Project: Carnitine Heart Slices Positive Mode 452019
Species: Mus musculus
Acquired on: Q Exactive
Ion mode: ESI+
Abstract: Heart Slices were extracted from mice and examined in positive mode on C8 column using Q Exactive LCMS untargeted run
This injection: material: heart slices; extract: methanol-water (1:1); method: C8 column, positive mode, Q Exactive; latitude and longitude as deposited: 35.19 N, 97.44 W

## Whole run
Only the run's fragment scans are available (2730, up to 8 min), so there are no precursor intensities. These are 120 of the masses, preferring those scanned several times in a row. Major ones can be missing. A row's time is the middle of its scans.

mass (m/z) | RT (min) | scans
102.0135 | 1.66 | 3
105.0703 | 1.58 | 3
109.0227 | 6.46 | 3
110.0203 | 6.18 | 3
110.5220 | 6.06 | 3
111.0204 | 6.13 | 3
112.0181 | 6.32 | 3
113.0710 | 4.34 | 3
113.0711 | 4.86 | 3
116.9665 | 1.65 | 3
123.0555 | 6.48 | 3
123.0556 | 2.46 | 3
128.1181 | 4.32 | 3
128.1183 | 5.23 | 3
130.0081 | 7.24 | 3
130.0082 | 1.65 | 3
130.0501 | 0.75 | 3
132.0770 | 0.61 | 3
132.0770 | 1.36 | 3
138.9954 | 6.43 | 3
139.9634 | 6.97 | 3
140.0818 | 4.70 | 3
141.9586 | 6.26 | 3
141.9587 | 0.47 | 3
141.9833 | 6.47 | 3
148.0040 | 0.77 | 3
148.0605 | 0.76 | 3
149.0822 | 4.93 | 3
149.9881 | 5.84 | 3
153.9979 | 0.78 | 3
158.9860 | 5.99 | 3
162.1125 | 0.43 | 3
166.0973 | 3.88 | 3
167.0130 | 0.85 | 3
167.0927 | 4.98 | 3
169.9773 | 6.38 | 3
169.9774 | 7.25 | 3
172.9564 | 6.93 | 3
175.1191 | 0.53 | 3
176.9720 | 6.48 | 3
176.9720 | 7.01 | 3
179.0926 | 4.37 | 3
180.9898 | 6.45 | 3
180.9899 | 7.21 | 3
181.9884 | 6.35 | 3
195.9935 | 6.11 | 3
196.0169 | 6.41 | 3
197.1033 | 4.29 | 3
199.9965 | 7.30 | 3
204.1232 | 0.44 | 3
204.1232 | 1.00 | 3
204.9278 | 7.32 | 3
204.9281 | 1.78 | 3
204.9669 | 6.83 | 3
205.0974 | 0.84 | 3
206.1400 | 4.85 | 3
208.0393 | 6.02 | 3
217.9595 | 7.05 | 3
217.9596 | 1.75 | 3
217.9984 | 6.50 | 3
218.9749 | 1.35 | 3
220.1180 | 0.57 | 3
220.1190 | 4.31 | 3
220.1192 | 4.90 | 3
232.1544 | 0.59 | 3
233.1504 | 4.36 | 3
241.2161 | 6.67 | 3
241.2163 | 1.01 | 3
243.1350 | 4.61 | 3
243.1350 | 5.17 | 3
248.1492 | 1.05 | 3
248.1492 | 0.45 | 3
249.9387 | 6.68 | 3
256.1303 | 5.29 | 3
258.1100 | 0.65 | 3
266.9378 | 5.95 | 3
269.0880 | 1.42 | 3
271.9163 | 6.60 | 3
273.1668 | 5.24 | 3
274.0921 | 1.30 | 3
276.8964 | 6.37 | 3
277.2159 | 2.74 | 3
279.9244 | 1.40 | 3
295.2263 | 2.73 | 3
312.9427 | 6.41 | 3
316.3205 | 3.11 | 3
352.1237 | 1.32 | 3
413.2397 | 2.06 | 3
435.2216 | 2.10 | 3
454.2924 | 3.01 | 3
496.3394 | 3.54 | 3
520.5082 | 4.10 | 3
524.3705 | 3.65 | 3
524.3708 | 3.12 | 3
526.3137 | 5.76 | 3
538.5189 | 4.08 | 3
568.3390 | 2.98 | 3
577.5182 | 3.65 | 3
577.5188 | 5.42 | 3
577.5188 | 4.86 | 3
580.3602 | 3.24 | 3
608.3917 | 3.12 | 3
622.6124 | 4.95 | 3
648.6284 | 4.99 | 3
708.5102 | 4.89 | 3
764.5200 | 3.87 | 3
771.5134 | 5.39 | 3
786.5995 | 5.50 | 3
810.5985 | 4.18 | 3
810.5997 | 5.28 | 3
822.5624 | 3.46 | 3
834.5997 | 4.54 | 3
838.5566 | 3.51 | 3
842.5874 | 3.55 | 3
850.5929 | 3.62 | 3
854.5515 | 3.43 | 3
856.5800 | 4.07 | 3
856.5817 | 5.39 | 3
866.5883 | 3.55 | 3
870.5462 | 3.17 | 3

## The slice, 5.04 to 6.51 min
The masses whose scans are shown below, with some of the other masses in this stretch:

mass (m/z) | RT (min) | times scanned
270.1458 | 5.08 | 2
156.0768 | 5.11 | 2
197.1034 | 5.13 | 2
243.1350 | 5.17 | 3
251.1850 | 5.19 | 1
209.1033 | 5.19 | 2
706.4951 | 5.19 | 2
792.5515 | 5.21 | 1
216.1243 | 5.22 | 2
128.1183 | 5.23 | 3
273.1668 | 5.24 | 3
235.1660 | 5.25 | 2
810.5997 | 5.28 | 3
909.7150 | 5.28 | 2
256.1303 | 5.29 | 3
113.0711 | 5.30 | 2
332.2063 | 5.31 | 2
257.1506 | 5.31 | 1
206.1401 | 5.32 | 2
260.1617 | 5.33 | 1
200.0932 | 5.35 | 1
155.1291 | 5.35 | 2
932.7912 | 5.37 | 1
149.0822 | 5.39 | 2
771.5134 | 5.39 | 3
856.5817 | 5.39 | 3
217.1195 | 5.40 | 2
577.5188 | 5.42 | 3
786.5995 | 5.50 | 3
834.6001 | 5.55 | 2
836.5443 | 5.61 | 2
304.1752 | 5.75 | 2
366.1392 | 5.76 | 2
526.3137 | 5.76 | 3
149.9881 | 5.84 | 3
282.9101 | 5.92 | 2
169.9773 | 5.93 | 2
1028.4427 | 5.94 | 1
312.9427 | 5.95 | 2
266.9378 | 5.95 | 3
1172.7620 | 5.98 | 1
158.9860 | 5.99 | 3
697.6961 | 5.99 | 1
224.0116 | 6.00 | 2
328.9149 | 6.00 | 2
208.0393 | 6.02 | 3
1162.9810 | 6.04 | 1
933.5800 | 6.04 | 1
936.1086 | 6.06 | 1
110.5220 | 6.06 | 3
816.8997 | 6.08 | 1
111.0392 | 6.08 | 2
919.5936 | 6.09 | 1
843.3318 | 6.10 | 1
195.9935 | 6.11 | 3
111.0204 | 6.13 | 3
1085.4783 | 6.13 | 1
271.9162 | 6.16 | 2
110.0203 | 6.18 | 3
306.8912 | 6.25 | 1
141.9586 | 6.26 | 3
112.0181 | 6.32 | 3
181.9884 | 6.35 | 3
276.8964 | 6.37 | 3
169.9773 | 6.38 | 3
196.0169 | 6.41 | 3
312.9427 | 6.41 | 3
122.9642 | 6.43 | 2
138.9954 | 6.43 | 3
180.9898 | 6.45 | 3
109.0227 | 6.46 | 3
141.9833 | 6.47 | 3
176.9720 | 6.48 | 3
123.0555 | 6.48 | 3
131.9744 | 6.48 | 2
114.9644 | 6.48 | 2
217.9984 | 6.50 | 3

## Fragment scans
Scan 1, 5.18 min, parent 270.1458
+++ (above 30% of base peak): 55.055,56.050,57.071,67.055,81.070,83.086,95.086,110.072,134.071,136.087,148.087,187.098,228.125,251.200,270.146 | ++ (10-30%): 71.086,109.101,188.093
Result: Small ions: 148.087 C8H10N3+, 136.087 C7H10N3+, 134.071 C7H8N3+, 110.072 C5H8N3+, 109.101 C8H13+, 95.086 C7H11+, 83.086 C6H11+, 81.070 C6H9+, 71.086 C5H11+, 67.055 C5H7+, 57.071 C4H9+, 56.050 C3H6N+, 55.055 C4H7+. Commonly read as 110.072 (histidine immonium), though other structures fit. Ranked ion formulas (unconfirmed): C13H16N7+ 0.23. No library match.

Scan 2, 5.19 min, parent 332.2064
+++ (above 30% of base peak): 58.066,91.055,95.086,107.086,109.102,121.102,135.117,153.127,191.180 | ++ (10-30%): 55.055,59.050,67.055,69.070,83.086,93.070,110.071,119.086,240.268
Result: Ranked ion formulas (unconfirmed): C16H30NO6+ 0.80. Assuming C16H30NO6+: peaks explained: 191.180 C14H23+, 153.127 C10H17O+, 135.117 C10H15+, 121.102 C9H13+, 119.086 C9H11+, 109.102 C8H13+, 107.086 C8H11+, 95.086 C7H11+, 93.070 C7H9+, 91.055 C7H7+, 83.086 C6H11+, 69.070 C5H9+, 67.055 C5H7+, 59.050 C3H7O+, 58.066 C3H8N+, 55.055 C4H7+. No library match.

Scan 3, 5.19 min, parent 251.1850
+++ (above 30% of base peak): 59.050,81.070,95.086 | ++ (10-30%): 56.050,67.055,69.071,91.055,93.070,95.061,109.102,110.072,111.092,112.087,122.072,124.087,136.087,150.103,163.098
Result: Small ions: 150.103 C8H12N3+, 136.087 C7H10N3+, 124.087 C6H10N3+, 122.072 C6H8N3+, 112.087 C5H10N3+, 111.092 C6H11N2+, 109.102 C8H13+, 95.086 C7H11+, 95.061 C5H7N2+, 93.070 C7H9+, 91.055 C7H7+, 81.070 C6H9+, 69.071 C5H9+, 67.055 C5H7+, 59.050 C3H7O+, 56.050 C3H6N+. Commonly read as 91.055 (benzyl or tropylium), though other structures fit. No confident formula. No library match.

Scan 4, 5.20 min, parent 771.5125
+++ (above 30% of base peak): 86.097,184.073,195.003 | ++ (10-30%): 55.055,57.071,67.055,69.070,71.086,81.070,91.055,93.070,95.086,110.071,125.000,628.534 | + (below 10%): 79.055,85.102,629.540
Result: Small ions: 110.071 C5H8N3+, 95.086 C7H11+, 93.070 C7H9+, 91.055 C7H7+, 86.097 C5H12N+, 85.102 C6H13+, 81.070 C6H9+, 79.055 C6H7+, 71.086 C5H11+, 69.070 C5H9+, 67.055 C5H7+, 57.071 C4H9+, 55.055 C4H7+. No confident formula. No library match.

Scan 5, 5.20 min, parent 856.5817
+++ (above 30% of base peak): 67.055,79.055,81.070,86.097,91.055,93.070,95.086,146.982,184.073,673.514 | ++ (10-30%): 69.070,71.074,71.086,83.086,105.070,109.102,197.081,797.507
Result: Ion C48H84NNaO8P+, likely [M+Na]+ of C48H84NO8P; structure open. This scan alone may not settle the call. Confidence 0.85.
Assigned peaks: 67.055: C5H7+; 69.070: C5H9+; 71.086: C5H11+; 79.055: C6H7+; 81.070: C6H9+; 83.086: C6H11+; 86.097: C5H12N+; 91.055: C7H7+; 93.070: C7H9+; 95.086: C7H11+; 105.070: C8H9+; 109.102: C8H13+; 146.982: C2H5NaO4P+; 197.081: C10H13O4+

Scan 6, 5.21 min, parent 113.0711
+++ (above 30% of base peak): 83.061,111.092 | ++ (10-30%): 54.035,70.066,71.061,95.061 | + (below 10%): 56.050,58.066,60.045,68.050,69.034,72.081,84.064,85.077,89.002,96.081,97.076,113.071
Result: Ion C5H9N2O+, likely [M+H]+ of C5H8N2O; structure open. Confidence 0.74.
Assigned peaks: 54.035: C3H4N+ (loss of C2H5NO); 56.050: C3H6N+ (loss of C2H3NO); 60.045: C2H6NO+ (loss of C3H3N); 68.050: C4H6N+ (loss of CH3NO); 69.034: C4H5O+ (loss of CH4N2); 70.066: C4H8N+ (loss of HNCO); 71.061: C3H7N2+ (loss of C2H2O); 83.061: C4H7N2+ (loss of CH2O); 85.077: C4H9N2+ (loss of CO); 95.061: C5H7N2+ (loss of H2O); 113.071: precursor
Structure candidates for C5H8N2O [M+H]+, most likely first: 2H-pyrimidin-1-ylmethanol, OCN1C=CC=NC1 (5%); 3-(2-oxoethylamino)propanenitrile, N#CCCNCC=O (5%); something else (90%)

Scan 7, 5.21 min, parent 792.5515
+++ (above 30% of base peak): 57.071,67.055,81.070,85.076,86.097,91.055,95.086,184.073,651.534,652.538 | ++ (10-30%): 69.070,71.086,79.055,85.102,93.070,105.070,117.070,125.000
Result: Best ion formula, uncertain: C45H79NO8P+. Confidence 0.88.
Assigned peaks: 57.071: C4H9+; 67.055: C5H7+; 69.070: C5H9+; 71.086: C5H11+; 79.055: C6H7+; 81.070: C6H9+; 85.102: C6H13+; 86.097: C5H12N+; 91.055: C7H7+; 93.070: C7H9+; 95.086: C7H11+; 105.070: C8H9+; 117.070: C9H9+; 125.000: C2H6O4P+; 184.073: C5H15NO4P+

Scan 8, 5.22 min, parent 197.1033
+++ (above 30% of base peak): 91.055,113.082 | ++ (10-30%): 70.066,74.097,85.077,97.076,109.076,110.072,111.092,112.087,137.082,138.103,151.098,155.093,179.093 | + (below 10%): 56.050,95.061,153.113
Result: Ion C8H13N4O2+, likely [M+H]+ of C8H12N4O2; structure open. This scan alone may not settle the call. Confidence 0.83.
Assigned peaks: 56.050: C3H6N+; 70.066: C4H8N+; 85.077: C4H9N2+; 95.061: C5H7N2+; 97.076: C5H9N2+; 109.076: C6H9N2+ (loss of C2H4N2O2); 110.072: C5H8N3+ (loss of C3H5NO2); 111.092: C6H11N2+ (loss of C2H2N2O2); 112.087: C5H10N3+ (loss of C3H3NO2); 113.082: C4H9N4+ (loss of C4H4O2); 137.082: C6H9N4+ (loss of C2H4O2); 138.103: C7H12N3+ (loss of CHNO2); 151.098: C7H11N4+ (loss of CH2O2); 153.113: C7H13N4+ (loss of CO2); 155.093: C6H11N4O+ (loss of C2H2O); 179.093: C8H11N4O+ (loss of H2O)

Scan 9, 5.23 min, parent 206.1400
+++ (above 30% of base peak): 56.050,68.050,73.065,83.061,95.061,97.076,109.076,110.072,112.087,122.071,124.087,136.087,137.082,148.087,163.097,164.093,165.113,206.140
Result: Best ion formula, uncertain: C10H16N5+. Confidence 0.76.
Assigned peaks: 56.050: C3H6N+; 68.050: C4H6N+; 83.061: C4H7N2+; 95.061: C5H7N2+; 97.076: C5H9N2+; 109.076: C6H9N2+ (loss of C4H7N3); 110.072: C5H8N3+ (loss of C5H8N2); 112.087: C5H10N3+ (loss of C5H6N2); 122.071: C6H8N3+ (loss of C4H8N2); 124.087: C6H10N3+ (loss of C4H6N2); 136.087: C7H10N3+ (loss of C3H6N2); 137.082: C6H9N4+ (loss of C4H7N); 148.087: C8H10N3+ (loss of C2H6N2); 163.097: C8H11N4+ (loss of C2H5N); 164.093: C7H10N5+ (loss of C3H6); 165.113: C8H13N4+ (loss of C2H3N); 206.140: precursor

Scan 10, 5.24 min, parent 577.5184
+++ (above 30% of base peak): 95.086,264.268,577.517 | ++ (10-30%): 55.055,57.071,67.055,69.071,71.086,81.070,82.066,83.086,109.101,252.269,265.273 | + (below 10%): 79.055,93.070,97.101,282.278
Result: Best ion formula, uncertain: C37H69O4+. Confidence 0.77.
Assigned peaks: 55.055: C4H7+; 57.071: C4H9+; 67.055: C5H7+; 69.071: C5H9+; 71.086: C5H11+; 79.055: C6H7+; 81.070: C6H9+; 83.086: C6H11+; 93.070: C7H9+; 95.086: C7H11+; 97.101: C7H13+; 109.101: C8H13+; 577.517: precursor

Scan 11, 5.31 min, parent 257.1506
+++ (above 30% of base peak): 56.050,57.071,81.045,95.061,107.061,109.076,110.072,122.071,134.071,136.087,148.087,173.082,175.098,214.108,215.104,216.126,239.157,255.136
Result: Best ion formula, uncertain: C13H17N6+. This ion alone may not settle the call. Confidence 0.84.
Assigned peaks: 56.050: C3H6N+; 57.071: C4H9+; 81.045: C4H5N2+; 95.061: C5H7N2+; 107.061: C6H7N2+; 109.076: C6H9N2+; 110.072: C5H8N3+; 122.071: C6H8N3+; 134.071: C7H8N3+; 136.087: C7H10N3+; 148.087: C8H10N3+; 173.082: C9H9N4+ (loss of C4H8N2); 175.098: C9H11N4+ (loss of C4H6N2); 215.104: C10H11N6+ (loss of C3H6)

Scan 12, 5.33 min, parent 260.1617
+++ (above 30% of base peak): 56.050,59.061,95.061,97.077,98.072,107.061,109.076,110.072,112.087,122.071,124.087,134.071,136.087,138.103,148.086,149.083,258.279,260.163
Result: Best ion formula, uncertain: C12H18N7+. This ion alone may not settle the call. Confidence 0.82.
Assigned peaks: 56.050: C3H6N+; 59.061: C2H7N2+; 95.061: C5H7N2+; 97.077: C5H9N2+; 98.072: C4H8N3+; 107.061: C6H7N2+; 109.076: C6H9N2+; 110.072: C5H8N3+; 112.087: C5H10N3+; 122.071: C6H8N3+; 124.087: C6H10N3+; 134.071: C7H8N3+; 136.087: C7H10N3+; 138.103: C7H12N3+; 148.086: C8H10N3+; 149.083: C7H9N4+; 260.163: precursor

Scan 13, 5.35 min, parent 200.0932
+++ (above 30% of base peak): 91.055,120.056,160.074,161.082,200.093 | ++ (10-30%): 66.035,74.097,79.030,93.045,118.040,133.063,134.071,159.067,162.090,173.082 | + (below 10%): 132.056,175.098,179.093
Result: Best ion formula, uncertain: C10H10N5+. This spectrum alone may not be enough to confirm it. Confidence 0.72.
Assigned peaks: 66.035: C4H4N+; 79.030: C4H3N2+; 91.055: C7H7+; 93.045: C5H5N2+; 118.040: C6H4N3+ (loss of C4H6N2); 120.056: C6H6N3+ (loss of C4H4N2); 132.056: C7H6N3+ (loss of C3H4N2); 133.063: C7H7N3+•; 134.071: C7H8N3+ (loss of C3H2N2); 159.067: C8H7N4+ (loss of C2H3N); 160.074: C8H8N4+•; 161.082: C8H9N4+ (loss of C2HN); 173.082: C9H9N4+ (loss of HCN); 200.093: precursor

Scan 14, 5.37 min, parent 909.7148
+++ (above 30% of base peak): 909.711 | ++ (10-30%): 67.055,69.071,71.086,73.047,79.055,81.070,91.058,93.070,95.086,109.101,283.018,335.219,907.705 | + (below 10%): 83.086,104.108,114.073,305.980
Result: Small ions: 109.101 C8H13+, 104.108 C5H14NO+, 95.086 C7H11+, 93.070 C7H9+, 83.086 C6H11+, 81.070 C6H9+, 79.055 C6H7+, 71.086 C5H11+, 69.071 C5H9+, 67.055 C5H7+. Commonly read as 104.108 (choline), though other structures fit. No confident formula. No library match.

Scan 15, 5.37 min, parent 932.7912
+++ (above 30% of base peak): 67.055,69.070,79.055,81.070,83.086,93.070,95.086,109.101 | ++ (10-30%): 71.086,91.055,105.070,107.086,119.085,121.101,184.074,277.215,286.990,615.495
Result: Best ion formula, uncertain: C57H106NO8+.
Assigned peaks: 67.055: C5H7+; 69.070: C5H9+; 71.086: C5H11+; 79.055: C6H7+; 81.070: C6H9+; 83.086: C6H11+; 91.055: C7H7+; 93.070: C7H9+; 95.086: C7H11+; 105.070: C8H9+; 107.086: C8H11+; 109.101: C8H13+; 119.085: C9H11+; 121.101: C9H13+

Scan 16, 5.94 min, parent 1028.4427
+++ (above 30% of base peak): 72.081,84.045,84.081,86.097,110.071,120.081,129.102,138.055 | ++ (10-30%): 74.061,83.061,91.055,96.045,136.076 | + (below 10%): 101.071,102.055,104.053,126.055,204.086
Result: Best ion formula, uncertain: C45H66N13O11S2+. Confidence 0.55.
Assigned peaks: 72.081: C4H10N+; 74.061: C3H8NO+; 83.061: C4H7N2+; 84.045: C4H6NO+; 84.081: C5H10N+; 86.097: C5H12N+; 91.055: C7H7+; 96.045: C5H6NO+; 101.071: C4H9N2O+; 102.055: C4H8NO2+; 104.053: C4H10NS+; 110.071: C5H8N3+; 120.081: C8H10N+; 126.055: C6H8NO2+; 129.102: C6H13N2O+; 136.076: C8H10NO+; 138.055: C7H8NO2+

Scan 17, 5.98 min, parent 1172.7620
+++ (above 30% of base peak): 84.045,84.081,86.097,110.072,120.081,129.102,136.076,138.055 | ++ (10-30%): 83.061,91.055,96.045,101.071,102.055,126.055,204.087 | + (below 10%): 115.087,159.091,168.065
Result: Small ions: 120.081 C8H10N+, 115.087 C5H11N2O+, 110.072 C5H8N3+, 102.055 C4H8NO2+, 101.071 C4H9N2O+, 96.045 C5H6NO+, 91.055 C7H7+, 86.097 C5H12N+, 84.081 C5H10N+, 84.045 C4H6NO+, 83.061 C4H7N2+. Commonly read as 120.081 (phenylalanine immonium), 110.072 (histidine immonium), 86.097 (leucine or isoleucine immonium), though other structures fit. No confident formula. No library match.

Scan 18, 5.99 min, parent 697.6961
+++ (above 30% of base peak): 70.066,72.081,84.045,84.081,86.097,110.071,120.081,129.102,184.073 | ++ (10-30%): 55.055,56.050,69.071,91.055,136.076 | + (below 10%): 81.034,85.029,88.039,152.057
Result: Small ions: 120.081 C8H10N+, 110.071 C5H8N3+, 91.055 C7H7+, 88.039 C3H6NO2+, 86.097 C5H12N+, 85.029 C4H5O2+, 84.081 C5H10N+, 84.045 C4H6NO+, 81.034 C5H5O+, 72.081 C4H10N+, 70.066 C4H8N+, 69.071 C5H9+, 56.050 C3H6N+, 55.055 C4H7+. Commonly read as 120.081 (phenylalanine immonium), 110.071 (histidine immonium), 84.081 (lysine or pipecolate immonium), though other structures fit. Ranked ion formulas (unconfirmed): C47H89N2O+ 0.34. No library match.

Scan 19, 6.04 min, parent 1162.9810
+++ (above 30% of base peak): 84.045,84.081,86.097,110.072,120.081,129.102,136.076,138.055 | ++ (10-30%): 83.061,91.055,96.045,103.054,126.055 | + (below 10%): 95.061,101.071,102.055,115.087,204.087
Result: Small ions: 136.076 C8H10NO+, 126.055 C6H8NO2+, 120.081 C8H10N+, 115.087 C5H11N2O+, 110.072 C5H8N3+, 103.054 C8H7+, 102.055 C4H8NO2+, 101.071 C4H9N2O+, 96.045 C5H6NO+, 95.061 C5H7N2+, 91.055 C7H7+, 86.097 C5H12N+, 84.081 C5H10N+, 84.045 C4H6NO+, 83.061 C4H7N2+. Commonly read as 136.076 (tyrosine immonium), 120.081 (phenylalanine immonium), 110.072 (histidine immonium), though other structures fit. No confident formula. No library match.

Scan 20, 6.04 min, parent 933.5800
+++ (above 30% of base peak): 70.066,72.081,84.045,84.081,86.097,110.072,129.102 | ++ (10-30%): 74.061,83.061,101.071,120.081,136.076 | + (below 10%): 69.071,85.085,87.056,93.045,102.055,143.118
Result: Small ions: 120.081 C8H10N+, 110.072 C5H8N3+, 102.055 C4H8NO2+, 101.071 C4H9N2O+, 93.045 C5H5N2+, 87.056 C3H7N2O+, 86.097 C5H12N+, 84.081 C5H10N+, 84.045 C4H6NO+, 83.061 C4H7N2+, 74.061 C3H8NO+, 72.081 C4H10N+, 70.066 C4H8N+, 69.071 C5H9+. Commonly read as 120.081 (phenylalanine immonium), 110.072 (histidine immonium), 86.097 (leucine or isoleucine immonium), though other structures fit. No confident formula. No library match.

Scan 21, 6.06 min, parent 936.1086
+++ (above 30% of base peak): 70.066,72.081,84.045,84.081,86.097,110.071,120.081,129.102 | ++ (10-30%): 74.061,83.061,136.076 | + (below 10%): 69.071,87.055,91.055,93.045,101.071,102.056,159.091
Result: Small ions: 120.081 C8H10N+, 110.071 C5H8N3+, 102.056 C4H8NO2+, 101.071 C4H9N2O+, 93.045 C5H5N2+, 91.055 C7H7+, 87.055 C3H7N2O+, 86.097 C5H12N+, 84.081 C5H10N+, 84.045 C4H6NO+, 83.061 C4H7N2+, 74.061 C3H8NO+, 72.081 C4H10N+, 70.066 C4H8N+, 69.071 C5H9+. Commonly read as 120.081 (phenylalanine immonium), 110.071 (histidine immonium), 84.081 (lysine or pipecolate immonium), though other structures fit. No confident formula. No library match.

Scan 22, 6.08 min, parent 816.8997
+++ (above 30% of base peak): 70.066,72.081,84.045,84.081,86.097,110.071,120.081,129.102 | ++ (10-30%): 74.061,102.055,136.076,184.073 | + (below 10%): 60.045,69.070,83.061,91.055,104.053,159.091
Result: Small ions: 136.076 C8H10NO+, 120.081 C8H10N+, 110.071 C5H8N3+, 102.055 C4H8NO2+, 91.055 C7H7+, 86.097 C5H12N+, 84.081 C5H10N+, 84.045 C4H6NO+, 74.061 C3H8NO+, 72.081 C4H10N+, 70.066 C4H8N+, 69.070 C5H9+, 60.045 C2H6NO+. Commonly read as 136.076 (tyrosine immonium), 120.081 (phenylalanine immonium), 110.071 (histidine immonium), though other structures fit. No confident formula. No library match.

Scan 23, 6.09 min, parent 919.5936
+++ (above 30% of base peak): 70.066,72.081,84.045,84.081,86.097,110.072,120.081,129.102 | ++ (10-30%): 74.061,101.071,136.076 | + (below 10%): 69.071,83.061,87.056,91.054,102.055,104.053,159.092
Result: Small ions: 159.092 C10H11N2+, 120.081 C8H10N+, 110.072 C5H8N3+, 102.055 C4H8NO2+, 101.071 C4H9N2O+, 91.054 C7H7+, 86.097 C5H12N+, 84.081 C5H10N+, 84.045 C4H6NO+, 83.061 C4H7N2+, 74.061 C3H8NO+, 72.081 C4H10N+, 70.066 C4H8N+. Commonly read as 120.081 (phenylalanine immonium), 110.072 (histidine immonium), 84.081 (lysine or pipecolate immonium), though other structures fit. No confident formula. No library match.

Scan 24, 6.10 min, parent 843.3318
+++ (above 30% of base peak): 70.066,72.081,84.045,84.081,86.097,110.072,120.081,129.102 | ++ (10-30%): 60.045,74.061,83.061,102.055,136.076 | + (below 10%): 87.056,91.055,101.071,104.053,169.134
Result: Small ions: 136.076 C8H10NO+, 120.081 C8H10N+, 110.072 C5H8N3+, 102.055 C4H8NO2+, 101.071 C4H9N2O+, 91.055 C7H7+, 87.056 C3H7N2O+, 86.097 C5H12N+, 84.081 C5H10N+, 84.045 C4H6NO+, 83.061 C4H7N2+, 74.061 C3H8NO+, 72.081 C4H10N+, 70.066 C4H8N+, 60.045 C2H6NO+. Commonly read as 120.081 (phenylalanine immonium), 110.072 (histidine immonium), 84.081 (lysine or pipecolate immonium), though other structures fit. No confident formula. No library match.

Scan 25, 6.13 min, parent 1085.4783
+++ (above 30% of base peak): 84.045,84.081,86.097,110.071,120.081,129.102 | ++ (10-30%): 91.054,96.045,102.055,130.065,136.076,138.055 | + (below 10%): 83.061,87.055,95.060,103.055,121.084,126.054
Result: Small ions: 130.065 C9H8N+, 120.081 C8H10N+, 110.071 C5H8N3+, 102.055 C4H8NO2+, 96.045 C5H6NO+, 95.060 C5H7N2+, 91.054 C7H7+, 87.055 C3H7N2O+, 86.097 C5H12N+, 84.081 C5H10N+, 84.045 C4H6NO+, 83.061 C4H7N2+. Commonly read as 120.081 (phenylalanine immonium), 110.071 (histidine immonium), 91.054 (benzyl or tropylium), though other structures fit. No confident formula. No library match.

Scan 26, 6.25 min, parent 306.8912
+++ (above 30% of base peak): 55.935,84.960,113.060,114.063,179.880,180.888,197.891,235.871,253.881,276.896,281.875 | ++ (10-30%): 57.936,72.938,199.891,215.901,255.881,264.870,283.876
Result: Reads as inorganic or metal-containing ion. Confidence 0.65.

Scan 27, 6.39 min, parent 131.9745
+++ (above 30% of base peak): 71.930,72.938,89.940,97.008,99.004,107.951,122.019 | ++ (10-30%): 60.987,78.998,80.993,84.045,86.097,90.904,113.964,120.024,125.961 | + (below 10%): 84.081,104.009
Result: Losses from the precursor: H2O to 113.964. No confident formula. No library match.

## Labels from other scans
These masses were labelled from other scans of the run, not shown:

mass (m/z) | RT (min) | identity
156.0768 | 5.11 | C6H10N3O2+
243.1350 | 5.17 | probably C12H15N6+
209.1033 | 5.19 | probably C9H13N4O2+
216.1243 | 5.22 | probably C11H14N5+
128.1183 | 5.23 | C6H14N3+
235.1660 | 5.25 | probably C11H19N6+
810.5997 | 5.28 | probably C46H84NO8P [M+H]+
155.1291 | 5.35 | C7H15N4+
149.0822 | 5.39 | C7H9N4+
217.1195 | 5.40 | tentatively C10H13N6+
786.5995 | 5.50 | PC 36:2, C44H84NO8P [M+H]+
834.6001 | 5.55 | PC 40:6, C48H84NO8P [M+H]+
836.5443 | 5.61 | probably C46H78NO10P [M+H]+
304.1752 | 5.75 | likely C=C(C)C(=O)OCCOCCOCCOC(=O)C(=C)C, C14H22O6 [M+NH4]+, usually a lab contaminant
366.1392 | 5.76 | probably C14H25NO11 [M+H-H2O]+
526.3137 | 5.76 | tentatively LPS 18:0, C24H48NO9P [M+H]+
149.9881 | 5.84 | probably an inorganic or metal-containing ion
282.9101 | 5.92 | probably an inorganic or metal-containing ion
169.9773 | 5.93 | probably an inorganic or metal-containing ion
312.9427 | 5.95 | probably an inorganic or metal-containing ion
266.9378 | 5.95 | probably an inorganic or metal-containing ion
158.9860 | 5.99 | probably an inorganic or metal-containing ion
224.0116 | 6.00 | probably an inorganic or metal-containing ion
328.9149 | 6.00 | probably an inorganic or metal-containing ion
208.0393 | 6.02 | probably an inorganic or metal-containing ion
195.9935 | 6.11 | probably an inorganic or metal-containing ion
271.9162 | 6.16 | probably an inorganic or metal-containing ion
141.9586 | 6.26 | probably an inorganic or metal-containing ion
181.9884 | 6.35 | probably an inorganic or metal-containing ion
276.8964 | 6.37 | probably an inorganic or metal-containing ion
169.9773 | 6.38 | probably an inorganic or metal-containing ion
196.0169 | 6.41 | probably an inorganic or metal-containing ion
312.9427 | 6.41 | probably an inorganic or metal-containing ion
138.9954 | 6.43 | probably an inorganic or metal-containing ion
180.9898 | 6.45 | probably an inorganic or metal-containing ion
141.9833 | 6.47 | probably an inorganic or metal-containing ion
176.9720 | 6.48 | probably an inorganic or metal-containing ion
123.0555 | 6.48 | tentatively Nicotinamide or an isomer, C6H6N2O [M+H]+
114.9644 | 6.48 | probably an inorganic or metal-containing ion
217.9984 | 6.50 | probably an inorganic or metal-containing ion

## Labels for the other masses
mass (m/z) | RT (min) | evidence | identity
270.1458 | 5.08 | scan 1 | not assigned
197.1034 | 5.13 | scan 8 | probably C8H12N4O2 [M+H]+
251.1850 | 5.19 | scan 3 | not assigned
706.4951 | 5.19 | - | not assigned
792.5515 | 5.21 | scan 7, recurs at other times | tentatively C45H79NO8P+ (perhaps background, or a peak's tail)
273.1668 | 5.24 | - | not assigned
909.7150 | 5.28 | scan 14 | not assigned
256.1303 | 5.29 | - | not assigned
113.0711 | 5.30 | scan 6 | probably C5H8N2O [M+H]+
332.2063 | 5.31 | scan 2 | not assigned
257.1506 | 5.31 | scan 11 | tentatively C13H17N6+
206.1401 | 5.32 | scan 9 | tentatively C10H16N5+
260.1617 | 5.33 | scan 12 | tentatively C12H18N7+
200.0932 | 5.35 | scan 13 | tentatively C10H10N5+
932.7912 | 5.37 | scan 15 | tentatively C57H106NO8+
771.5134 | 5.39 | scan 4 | not assigned
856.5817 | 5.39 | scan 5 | probably C48H84NO8P [M+Na]+
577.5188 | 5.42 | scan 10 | tentatively C37H69O4+
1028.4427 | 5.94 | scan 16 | tentatively C45H66N13O11S2+
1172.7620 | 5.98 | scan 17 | not assigned
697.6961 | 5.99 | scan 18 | not assigned
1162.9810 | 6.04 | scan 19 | not assigned
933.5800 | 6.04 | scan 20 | not assigned
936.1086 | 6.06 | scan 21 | not assigned
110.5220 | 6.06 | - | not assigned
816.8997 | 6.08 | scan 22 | not assigned
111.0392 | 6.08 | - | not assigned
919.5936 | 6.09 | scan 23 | not assigned
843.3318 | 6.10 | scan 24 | not assigned
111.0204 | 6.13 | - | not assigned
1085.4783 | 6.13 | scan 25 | not assigned
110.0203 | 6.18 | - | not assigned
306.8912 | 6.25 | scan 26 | probably an inorganic or metal-containing ion
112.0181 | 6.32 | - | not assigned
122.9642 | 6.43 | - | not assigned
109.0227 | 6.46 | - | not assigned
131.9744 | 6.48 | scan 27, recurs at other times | not assigned (perhaps background, or a peak's tail)